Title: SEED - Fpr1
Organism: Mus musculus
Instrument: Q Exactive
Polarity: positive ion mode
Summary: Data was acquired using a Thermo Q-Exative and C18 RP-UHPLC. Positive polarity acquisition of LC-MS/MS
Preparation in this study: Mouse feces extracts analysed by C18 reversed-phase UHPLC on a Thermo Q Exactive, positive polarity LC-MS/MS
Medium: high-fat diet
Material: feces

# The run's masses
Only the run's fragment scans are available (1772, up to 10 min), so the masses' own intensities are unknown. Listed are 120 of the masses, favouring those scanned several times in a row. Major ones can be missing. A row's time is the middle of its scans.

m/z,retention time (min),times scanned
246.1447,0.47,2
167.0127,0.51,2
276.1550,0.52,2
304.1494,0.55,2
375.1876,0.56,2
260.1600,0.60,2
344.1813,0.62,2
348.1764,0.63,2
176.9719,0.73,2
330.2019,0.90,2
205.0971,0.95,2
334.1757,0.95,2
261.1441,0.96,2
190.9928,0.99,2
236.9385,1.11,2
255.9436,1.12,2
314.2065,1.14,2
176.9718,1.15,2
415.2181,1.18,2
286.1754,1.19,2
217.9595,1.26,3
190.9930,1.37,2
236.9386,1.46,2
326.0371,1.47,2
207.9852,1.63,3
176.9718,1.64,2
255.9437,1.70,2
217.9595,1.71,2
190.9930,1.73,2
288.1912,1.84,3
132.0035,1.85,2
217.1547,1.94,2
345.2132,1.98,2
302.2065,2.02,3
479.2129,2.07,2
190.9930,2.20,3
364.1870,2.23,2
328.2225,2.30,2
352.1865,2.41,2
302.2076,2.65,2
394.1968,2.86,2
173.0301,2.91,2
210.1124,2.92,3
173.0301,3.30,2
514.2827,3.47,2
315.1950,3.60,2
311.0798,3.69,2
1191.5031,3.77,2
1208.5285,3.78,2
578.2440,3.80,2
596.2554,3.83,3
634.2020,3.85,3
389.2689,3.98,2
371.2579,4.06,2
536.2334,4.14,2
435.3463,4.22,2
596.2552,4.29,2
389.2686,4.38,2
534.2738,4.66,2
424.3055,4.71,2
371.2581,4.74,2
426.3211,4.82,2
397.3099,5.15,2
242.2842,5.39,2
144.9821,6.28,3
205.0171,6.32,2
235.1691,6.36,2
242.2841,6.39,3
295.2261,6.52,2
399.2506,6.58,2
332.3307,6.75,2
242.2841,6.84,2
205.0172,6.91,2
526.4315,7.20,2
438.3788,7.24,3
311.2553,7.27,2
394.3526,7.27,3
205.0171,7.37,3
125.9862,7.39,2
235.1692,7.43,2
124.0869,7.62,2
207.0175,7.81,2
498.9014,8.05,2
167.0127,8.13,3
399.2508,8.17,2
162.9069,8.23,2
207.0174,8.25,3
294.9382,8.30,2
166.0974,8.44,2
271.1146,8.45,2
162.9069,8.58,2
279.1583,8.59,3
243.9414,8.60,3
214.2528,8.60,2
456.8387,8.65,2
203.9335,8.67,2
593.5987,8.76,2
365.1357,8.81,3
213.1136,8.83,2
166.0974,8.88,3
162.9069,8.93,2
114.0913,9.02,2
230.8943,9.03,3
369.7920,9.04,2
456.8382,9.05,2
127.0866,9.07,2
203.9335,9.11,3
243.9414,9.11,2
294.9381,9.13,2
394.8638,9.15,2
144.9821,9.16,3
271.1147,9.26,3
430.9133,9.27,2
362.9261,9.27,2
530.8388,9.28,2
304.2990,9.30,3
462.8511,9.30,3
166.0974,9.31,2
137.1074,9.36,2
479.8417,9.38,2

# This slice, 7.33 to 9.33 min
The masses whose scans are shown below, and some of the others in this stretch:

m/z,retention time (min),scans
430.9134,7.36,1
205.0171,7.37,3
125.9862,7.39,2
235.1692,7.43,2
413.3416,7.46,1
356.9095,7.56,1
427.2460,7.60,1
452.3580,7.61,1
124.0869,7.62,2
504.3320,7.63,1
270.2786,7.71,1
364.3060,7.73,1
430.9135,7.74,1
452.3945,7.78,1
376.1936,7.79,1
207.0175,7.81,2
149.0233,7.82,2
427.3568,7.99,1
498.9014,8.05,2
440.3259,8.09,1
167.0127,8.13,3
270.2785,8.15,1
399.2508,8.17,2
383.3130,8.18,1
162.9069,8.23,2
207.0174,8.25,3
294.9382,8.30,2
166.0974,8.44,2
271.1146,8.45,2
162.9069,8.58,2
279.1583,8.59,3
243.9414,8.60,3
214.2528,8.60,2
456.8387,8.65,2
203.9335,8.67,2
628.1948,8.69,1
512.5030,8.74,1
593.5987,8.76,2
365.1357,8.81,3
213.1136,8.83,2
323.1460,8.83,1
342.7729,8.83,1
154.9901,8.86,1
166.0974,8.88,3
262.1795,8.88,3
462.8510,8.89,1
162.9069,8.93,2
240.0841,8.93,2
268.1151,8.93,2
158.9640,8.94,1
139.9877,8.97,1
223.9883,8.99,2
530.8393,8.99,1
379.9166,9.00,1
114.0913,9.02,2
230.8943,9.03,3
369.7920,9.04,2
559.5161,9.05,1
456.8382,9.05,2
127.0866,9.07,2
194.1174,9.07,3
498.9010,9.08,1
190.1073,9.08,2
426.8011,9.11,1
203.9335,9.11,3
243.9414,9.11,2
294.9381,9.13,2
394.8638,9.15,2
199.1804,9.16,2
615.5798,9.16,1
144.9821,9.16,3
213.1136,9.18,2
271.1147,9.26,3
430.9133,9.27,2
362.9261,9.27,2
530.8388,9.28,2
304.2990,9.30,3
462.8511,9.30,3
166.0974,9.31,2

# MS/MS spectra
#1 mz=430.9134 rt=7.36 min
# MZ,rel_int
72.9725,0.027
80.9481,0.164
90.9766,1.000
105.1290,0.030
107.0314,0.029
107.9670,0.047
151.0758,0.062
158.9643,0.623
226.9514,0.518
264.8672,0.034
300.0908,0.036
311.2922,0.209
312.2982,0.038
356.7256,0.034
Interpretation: Likely salt cluster ion. (p = 0.84)

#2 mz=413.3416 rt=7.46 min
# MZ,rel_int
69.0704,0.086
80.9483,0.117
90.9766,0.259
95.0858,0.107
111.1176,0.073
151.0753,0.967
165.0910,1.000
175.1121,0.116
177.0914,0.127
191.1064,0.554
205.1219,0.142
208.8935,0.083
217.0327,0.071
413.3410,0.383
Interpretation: [M+H]+ of C28H44O2; a weak lead is CC(C)=CCCC(C)CCCC(C)=CCCC1(C)CCc2cc(O)c(C)c(C)c2O1 or something close to it. (p = 0.52). Class: Prenol lipids. A better scan would help confirm this.
Possible structures for C28H44O2 [M+H]+ (probability):
- CC(C)=CCCC(C)CCCC(C)=CCCC1(C)CCc2cc(O)c(C)c(C)c2O1: 33%
- CC(=CCCC1(C)CCc2c(C)c(O)cc(C)c2O1)CCC=C(C)CCCC(C)C: 18%
- C=CC(C(C)CCC=C(C)CCCC(C)C)C1(C)CCc2c(C)c(O)cc(C)c2O1: 3%
- none of these: 46%
Peaks:
- 69.0704 = C5H9+
- 95.0858 = C7H11+
- 111.1176 = C8H15+
- 151.0753 = C9H11O2+
- 165.0910 = C10H13O2+
- 175.1121 = C12H15O+
- 177.0914 = C11H13O2+
- 191.1064 = C12H15O2+
- 205.1219 = C13H17O2+
- 413.3410 = C28H45O2+ (precursor)

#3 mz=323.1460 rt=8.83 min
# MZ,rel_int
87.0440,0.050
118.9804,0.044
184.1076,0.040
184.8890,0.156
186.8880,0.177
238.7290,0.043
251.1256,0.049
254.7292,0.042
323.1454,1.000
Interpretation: Tentative composition C15H24NaO6+. This ion alone may not settle the call.

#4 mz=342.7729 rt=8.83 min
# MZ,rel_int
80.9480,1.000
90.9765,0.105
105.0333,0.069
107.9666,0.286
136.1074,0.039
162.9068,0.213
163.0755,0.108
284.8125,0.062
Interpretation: Likely inorganic or metal-containing ion. (p = 0.80)

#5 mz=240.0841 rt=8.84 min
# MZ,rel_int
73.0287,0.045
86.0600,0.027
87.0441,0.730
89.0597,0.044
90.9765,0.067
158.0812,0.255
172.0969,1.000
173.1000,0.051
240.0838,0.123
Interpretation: Tentative composition C9H15NNaO5+. This ion alone may not settle the call. (p = 0.89).
Peaks:
- 73.0287 = C3H5O2+
- 87.0441 = C4H7O2+
- 89.0597 = C4H9O2+
- 158.0812 = C7H12NO3+ (loss of C2H3NaO2)
- 172.0969 = C8H14NO3+ (loss of CHNaO2)
- 240.0838 = C9H15NNaO5+ (precursor)

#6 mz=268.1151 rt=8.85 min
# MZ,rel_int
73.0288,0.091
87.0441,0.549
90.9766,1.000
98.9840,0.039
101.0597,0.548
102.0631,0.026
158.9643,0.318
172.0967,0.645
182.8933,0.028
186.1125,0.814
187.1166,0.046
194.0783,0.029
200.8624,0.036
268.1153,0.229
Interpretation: Tentative composition C11H19NNaO5+. This ion alone may not settle the call. (p = 0.63).
Peaks:
- 73.0288 = C3H5O2+
- 87.0441 = C4H7O2+
- 101.0597 = C5H9O2+
- 172.0967 = C8H14NO3+ (loss of C3H5NaO2)
- 186.1125 = C9H16NO3+ (loss of C2H3NaO2)
- 268.1153 = C11H19NNaO5+ (precursor)

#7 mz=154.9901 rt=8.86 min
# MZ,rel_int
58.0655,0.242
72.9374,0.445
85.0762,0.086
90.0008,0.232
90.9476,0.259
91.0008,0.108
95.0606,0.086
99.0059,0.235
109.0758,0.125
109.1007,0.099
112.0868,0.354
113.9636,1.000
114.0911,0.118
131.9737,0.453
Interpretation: Likely iron adduct ion: FeC4H7N2O+. (p = 0.95)

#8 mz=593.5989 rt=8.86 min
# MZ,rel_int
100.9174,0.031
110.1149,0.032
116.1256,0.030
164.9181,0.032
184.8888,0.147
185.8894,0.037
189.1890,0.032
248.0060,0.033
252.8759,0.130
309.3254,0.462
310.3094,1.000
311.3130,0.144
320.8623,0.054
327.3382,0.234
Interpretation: Tentative composition C38H77N2O2+. This spectrum alone may not be enough to confirm it. (p = 0.65).
Possible structures for C38H76N2O2 [M+H]+ (probability):
- CCCCCCCCCCCCCCCCCC(=O)NCCNC(=O)CCCCCCCCCCCCCCCCC: 39%
- none of these: 61%
Peaks:
- 309.3254 = C20H41N2+
- 310.3094 = C20H40NO+
- 327.3382 = C20H43N2O+

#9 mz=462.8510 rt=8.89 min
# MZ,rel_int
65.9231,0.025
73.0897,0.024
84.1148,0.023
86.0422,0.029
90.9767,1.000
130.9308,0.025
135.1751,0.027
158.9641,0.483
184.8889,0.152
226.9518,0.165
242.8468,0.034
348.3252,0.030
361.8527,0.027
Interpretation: Likely salt cluster ion: C4H8O10Cl2Na6K+. (p = 0.87)

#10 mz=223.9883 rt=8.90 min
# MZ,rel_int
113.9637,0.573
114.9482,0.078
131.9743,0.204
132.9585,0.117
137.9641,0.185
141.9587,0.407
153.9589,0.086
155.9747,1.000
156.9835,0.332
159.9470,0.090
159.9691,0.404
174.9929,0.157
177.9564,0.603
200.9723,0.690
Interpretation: Likely inorganic or metal-containing ion. (p = 0.80)

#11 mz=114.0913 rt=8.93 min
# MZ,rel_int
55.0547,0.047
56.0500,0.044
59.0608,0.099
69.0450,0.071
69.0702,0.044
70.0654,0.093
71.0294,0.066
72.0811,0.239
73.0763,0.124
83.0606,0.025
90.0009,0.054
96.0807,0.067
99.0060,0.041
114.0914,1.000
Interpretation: C6H12NO+; most likely C6H11NO as [M+H]+. No structure assigned. (p = 0.76).
Possible structures for C6H11NO [M+H]+ (probability):
- Caprolactam, OC1=NCCCCC1: 24%
- 3-iminohexan-2-one, CCCC(=N)C(C)=O: 7%
- 4-iminohexan-2-one, CCC(=N)CC(C)=O: 4%
- none of these: 65%
Peaks:
- 55.0547 = C4H7+ (loss of C2H5NO)
- 56.0500 = C3H6N+ (loss of C3H6O)
- 69.0702 = C5H9+ (loss of CH3NO)
- 70.0654 = C4H8N+ (loss of C2H4O)
- 72.0811 = C4H10N+ (loss of C2H2O)
- 96.0807 = C6H10N+ (loss of H2O)
- 114.0914 = C6H12NO+ (precursor)

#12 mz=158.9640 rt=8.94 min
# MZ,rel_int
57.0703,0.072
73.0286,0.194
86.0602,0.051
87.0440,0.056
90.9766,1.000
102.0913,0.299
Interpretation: Likely salt cluster ion. A better scan would help confirm this. (p = 0.78)

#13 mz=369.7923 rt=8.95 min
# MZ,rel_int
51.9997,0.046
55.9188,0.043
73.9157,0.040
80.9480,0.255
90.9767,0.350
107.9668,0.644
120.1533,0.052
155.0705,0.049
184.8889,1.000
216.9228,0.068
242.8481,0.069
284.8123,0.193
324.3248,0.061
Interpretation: Likely inorganic or metal-containing ion. (p = 0.80)

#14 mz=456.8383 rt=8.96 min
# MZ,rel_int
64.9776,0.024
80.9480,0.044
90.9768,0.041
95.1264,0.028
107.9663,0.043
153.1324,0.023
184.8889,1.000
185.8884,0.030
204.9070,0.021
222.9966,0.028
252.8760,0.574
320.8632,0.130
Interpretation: Likely inorganic or metal-containing ion. (p = 0.80)

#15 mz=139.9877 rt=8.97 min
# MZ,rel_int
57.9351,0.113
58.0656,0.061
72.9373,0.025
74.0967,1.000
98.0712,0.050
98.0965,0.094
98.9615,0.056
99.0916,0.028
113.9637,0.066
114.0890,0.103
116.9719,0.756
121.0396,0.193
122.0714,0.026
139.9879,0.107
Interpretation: Not annotated.

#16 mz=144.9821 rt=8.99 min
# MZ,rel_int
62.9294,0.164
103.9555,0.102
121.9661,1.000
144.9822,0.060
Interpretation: Likely inorganic or metal-containing ion. (p = 0.80)

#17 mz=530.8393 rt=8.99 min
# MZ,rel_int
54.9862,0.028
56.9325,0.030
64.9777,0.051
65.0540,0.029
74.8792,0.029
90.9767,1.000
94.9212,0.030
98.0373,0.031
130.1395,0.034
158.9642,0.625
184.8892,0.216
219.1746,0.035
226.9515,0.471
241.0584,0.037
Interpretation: Likely salt cluster ion: C5H9O12Cl2Na7K+. (p = 0.85)

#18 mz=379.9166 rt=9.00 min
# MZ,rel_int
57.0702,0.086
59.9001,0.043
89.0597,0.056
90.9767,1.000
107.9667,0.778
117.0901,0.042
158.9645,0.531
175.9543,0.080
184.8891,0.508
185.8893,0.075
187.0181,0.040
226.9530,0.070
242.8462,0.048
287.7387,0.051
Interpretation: Likely inorganic or metal-containing ion. (p = 0.80)

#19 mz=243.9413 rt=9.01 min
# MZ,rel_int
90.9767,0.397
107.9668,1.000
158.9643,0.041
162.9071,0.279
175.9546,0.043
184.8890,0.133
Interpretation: Likely inorganic or metal-containing ion. (p = 0.80)

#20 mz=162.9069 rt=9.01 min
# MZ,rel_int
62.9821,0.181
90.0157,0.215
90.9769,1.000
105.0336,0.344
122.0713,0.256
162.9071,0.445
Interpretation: Likely inorganic or metal-containing ion. A better scan would help confirm this. (p = 0.78)

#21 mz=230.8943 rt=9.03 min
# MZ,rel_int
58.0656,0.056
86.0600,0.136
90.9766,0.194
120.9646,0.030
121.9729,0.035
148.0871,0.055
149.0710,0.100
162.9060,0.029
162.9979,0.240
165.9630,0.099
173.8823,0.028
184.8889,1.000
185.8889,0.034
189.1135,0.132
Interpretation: Losses from the precursor: CH2O2 to 184.8889.

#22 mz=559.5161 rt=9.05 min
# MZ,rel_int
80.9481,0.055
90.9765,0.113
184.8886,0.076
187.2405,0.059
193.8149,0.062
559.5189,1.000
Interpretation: Likely inorganic or metal-containing ion. (p = 0.65)

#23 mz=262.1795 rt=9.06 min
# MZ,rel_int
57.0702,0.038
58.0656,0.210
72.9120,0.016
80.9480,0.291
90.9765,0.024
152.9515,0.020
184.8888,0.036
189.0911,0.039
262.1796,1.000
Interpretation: The ion is C16H24NO2+. A better scan would help confirm this.

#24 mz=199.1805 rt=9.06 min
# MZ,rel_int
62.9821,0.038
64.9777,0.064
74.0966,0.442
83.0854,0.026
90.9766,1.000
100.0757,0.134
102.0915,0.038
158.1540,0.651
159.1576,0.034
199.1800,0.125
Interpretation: Tentative composition C11H23N2O+. (p = 0.89).
Peaks:
- 74.0966 = C4H12N+
- 100.0757 = C5H10NO+ (loss of C6H13N)
- 158.1540 = C9H20NO+ (loss of C2H3N)
- 199.1800 = C11H23N2O+ (precursor)

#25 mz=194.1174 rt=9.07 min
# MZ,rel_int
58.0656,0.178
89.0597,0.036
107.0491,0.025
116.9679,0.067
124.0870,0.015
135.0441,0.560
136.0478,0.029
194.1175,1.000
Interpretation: Tentatively (4-carboxyphenyl)methyl-trimethylazanium, C[N+](C)(C)Cc1ccc(C(=O)O)cc1 (C11H16NO2, [M]+). (p = 0.57).
Possible structures for C11H16NO2 [M]+ (probability):
- (4-carboxyphenyl)methyl-trimethylazanium, C[N+](C)(C)Cc1ccc(C(=O)O)cc1: 57%
- (3-carboxyphenyl)methyl-trimethylazanium, C[N+](C)(C)Cc1cccc(C(=O)O)c1: 6%
- none of these: 37%
Peaks:
- 58.0656 = C3H8N+
- 107.0491 = C7H7O+ (loss of C4H9NO)
- 135.0441 = C8H7O2+ (loss of C3H9N)
- 194.1175 = C11H16NO2+ (precursor)

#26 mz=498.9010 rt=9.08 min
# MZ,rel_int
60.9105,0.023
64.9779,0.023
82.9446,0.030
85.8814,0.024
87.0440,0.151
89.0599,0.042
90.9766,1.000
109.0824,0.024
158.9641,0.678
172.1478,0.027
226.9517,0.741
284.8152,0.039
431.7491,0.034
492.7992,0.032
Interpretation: Likely salt cluster ion. (p = 0.96)

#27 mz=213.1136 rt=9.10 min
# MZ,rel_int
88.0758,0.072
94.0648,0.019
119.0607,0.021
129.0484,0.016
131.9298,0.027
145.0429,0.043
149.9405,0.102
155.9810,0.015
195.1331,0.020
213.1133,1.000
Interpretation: Tentative composition C12H13N4+. A better scan would help confirm this.

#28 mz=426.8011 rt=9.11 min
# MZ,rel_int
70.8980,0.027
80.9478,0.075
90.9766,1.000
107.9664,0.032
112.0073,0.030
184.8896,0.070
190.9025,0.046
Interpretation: Likely inorganic or metal-containing ion. A better scan would help confirm this. (p = 0.52)

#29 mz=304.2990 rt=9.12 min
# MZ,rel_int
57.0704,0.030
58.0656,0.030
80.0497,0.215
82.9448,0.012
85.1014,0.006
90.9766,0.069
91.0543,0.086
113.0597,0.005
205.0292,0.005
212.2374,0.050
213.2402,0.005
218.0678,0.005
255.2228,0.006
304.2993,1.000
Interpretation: [M]+ of C21H38N; a weak lead is Benzododecinium, CCCCCCCCCCCC[N+](C)(C)Cc1ccccc1 or something close to it. (p = 0.52).
Peaks:
- 57.0704 = C4H9+
- 58.0656 = C3H8N+
- 80.0497 = C5H6N+
- 91.0543 = C7H7+
- 212.2374 = C14H30N+ (loss of C7H8)
- 304.2993 = C21H38N+ (precursor)

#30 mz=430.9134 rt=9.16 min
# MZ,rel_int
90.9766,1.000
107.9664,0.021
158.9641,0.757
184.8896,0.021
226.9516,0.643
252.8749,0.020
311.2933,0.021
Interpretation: Likely salt cluster ion. (p = 0.84)

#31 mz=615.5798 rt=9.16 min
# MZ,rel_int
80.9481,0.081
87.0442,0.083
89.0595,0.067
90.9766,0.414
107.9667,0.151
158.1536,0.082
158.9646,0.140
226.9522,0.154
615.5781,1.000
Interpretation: Likely inorganic or metal-containing ion. (p = 0.80)

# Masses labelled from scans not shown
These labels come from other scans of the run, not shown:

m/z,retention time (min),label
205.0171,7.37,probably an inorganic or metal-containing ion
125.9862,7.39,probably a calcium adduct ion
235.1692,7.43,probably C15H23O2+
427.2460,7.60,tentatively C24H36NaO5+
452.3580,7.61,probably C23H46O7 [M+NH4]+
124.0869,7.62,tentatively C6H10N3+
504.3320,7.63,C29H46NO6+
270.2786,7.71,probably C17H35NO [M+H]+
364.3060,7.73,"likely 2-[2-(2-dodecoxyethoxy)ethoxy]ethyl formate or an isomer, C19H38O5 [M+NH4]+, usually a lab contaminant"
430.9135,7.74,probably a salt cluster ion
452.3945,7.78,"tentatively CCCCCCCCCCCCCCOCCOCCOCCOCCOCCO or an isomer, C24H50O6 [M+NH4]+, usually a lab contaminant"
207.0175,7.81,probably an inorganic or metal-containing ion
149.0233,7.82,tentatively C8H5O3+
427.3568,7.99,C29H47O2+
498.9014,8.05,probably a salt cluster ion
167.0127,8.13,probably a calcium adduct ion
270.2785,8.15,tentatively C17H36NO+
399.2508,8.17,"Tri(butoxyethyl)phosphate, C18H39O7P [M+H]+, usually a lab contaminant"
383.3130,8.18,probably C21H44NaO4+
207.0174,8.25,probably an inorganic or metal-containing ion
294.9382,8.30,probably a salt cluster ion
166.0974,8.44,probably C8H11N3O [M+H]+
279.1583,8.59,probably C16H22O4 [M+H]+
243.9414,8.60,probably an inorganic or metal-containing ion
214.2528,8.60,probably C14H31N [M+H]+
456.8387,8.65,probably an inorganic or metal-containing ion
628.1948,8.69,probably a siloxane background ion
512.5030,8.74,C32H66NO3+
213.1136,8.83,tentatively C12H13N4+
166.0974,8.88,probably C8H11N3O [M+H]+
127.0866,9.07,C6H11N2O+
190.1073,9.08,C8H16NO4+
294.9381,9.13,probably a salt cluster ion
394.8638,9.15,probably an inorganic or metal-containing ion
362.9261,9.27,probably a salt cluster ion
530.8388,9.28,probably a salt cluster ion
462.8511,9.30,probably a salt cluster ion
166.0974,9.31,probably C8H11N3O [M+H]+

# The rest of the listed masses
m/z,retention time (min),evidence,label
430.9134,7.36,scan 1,probably a salt cluster ion
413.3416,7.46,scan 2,"tentatively CC(C)=CCCC(C)CCCC(C)=CCCC1(C)CCc2cc(O)c(C)c(C)c2O1 or an isomer, C28H44O2 [M+H]+"
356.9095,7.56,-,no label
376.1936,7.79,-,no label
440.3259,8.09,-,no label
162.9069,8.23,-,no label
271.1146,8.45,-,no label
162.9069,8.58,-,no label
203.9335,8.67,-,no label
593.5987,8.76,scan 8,tentatively C38H77N2O2+
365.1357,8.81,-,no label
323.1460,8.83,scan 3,tentatively C15H24NaO6+
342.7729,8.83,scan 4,probably an inorganic or metal-containing ion
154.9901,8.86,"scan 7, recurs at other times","probably an iron adduct ion (perhaps background, or a peak's tail)"
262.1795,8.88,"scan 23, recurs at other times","probably C16H24NO2+ (perhaps background, or a peak's tail)"
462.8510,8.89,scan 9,probably a salt cluster ion
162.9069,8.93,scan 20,probably an inorganic or metal-containing ion
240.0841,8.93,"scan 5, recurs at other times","tentatively C9H15NNaO5+ (perhaps background, or a peak's tail)"
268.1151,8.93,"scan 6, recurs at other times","tentatively C11H19NNaO5+ (perhaps background, or a peak's tail)"
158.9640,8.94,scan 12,probably a salt cluster ion
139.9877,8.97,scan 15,no label
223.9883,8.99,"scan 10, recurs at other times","probably an inorganic or metal-containing ion (perhaps background, or a peak's tail)"
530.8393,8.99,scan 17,probably a salt cluster ion
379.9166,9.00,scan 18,probably an inorganic or metal-containing ion
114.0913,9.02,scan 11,probably C6H11NO [M+H]+
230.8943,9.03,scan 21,no label
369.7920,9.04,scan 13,probably an inorganic or metal-containing ion
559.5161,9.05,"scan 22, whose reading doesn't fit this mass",no label
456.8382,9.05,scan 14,probably an inorganic or metal-containing ion
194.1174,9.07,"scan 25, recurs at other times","tentatively (4-carboxyphenyl)methyl-trimethylazanium, C11H16NO2 [M]+, usually a lab contaminant (perhaps background, or a peak's tail)"
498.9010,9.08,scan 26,probably a salt cluster ion
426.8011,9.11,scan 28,probably an inorganic or metal-containing ion
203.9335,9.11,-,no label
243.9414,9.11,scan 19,probably an inorganic or metal-containing ion
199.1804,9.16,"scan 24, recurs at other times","tentatively C11H23N2O+ (perhaps background, or a peak's tail)"
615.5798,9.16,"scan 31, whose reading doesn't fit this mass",no label
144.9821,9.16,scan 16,probably an inorganic or metal-containing ion
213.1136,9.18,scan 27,tentatively C12H13N4+
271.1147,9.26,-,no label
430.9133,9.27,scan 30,probably a salt cluster ion
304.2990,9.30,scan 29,"tentatively Benzododecinium or an isomer, C21H38N [M]+, usually a lab contaminant"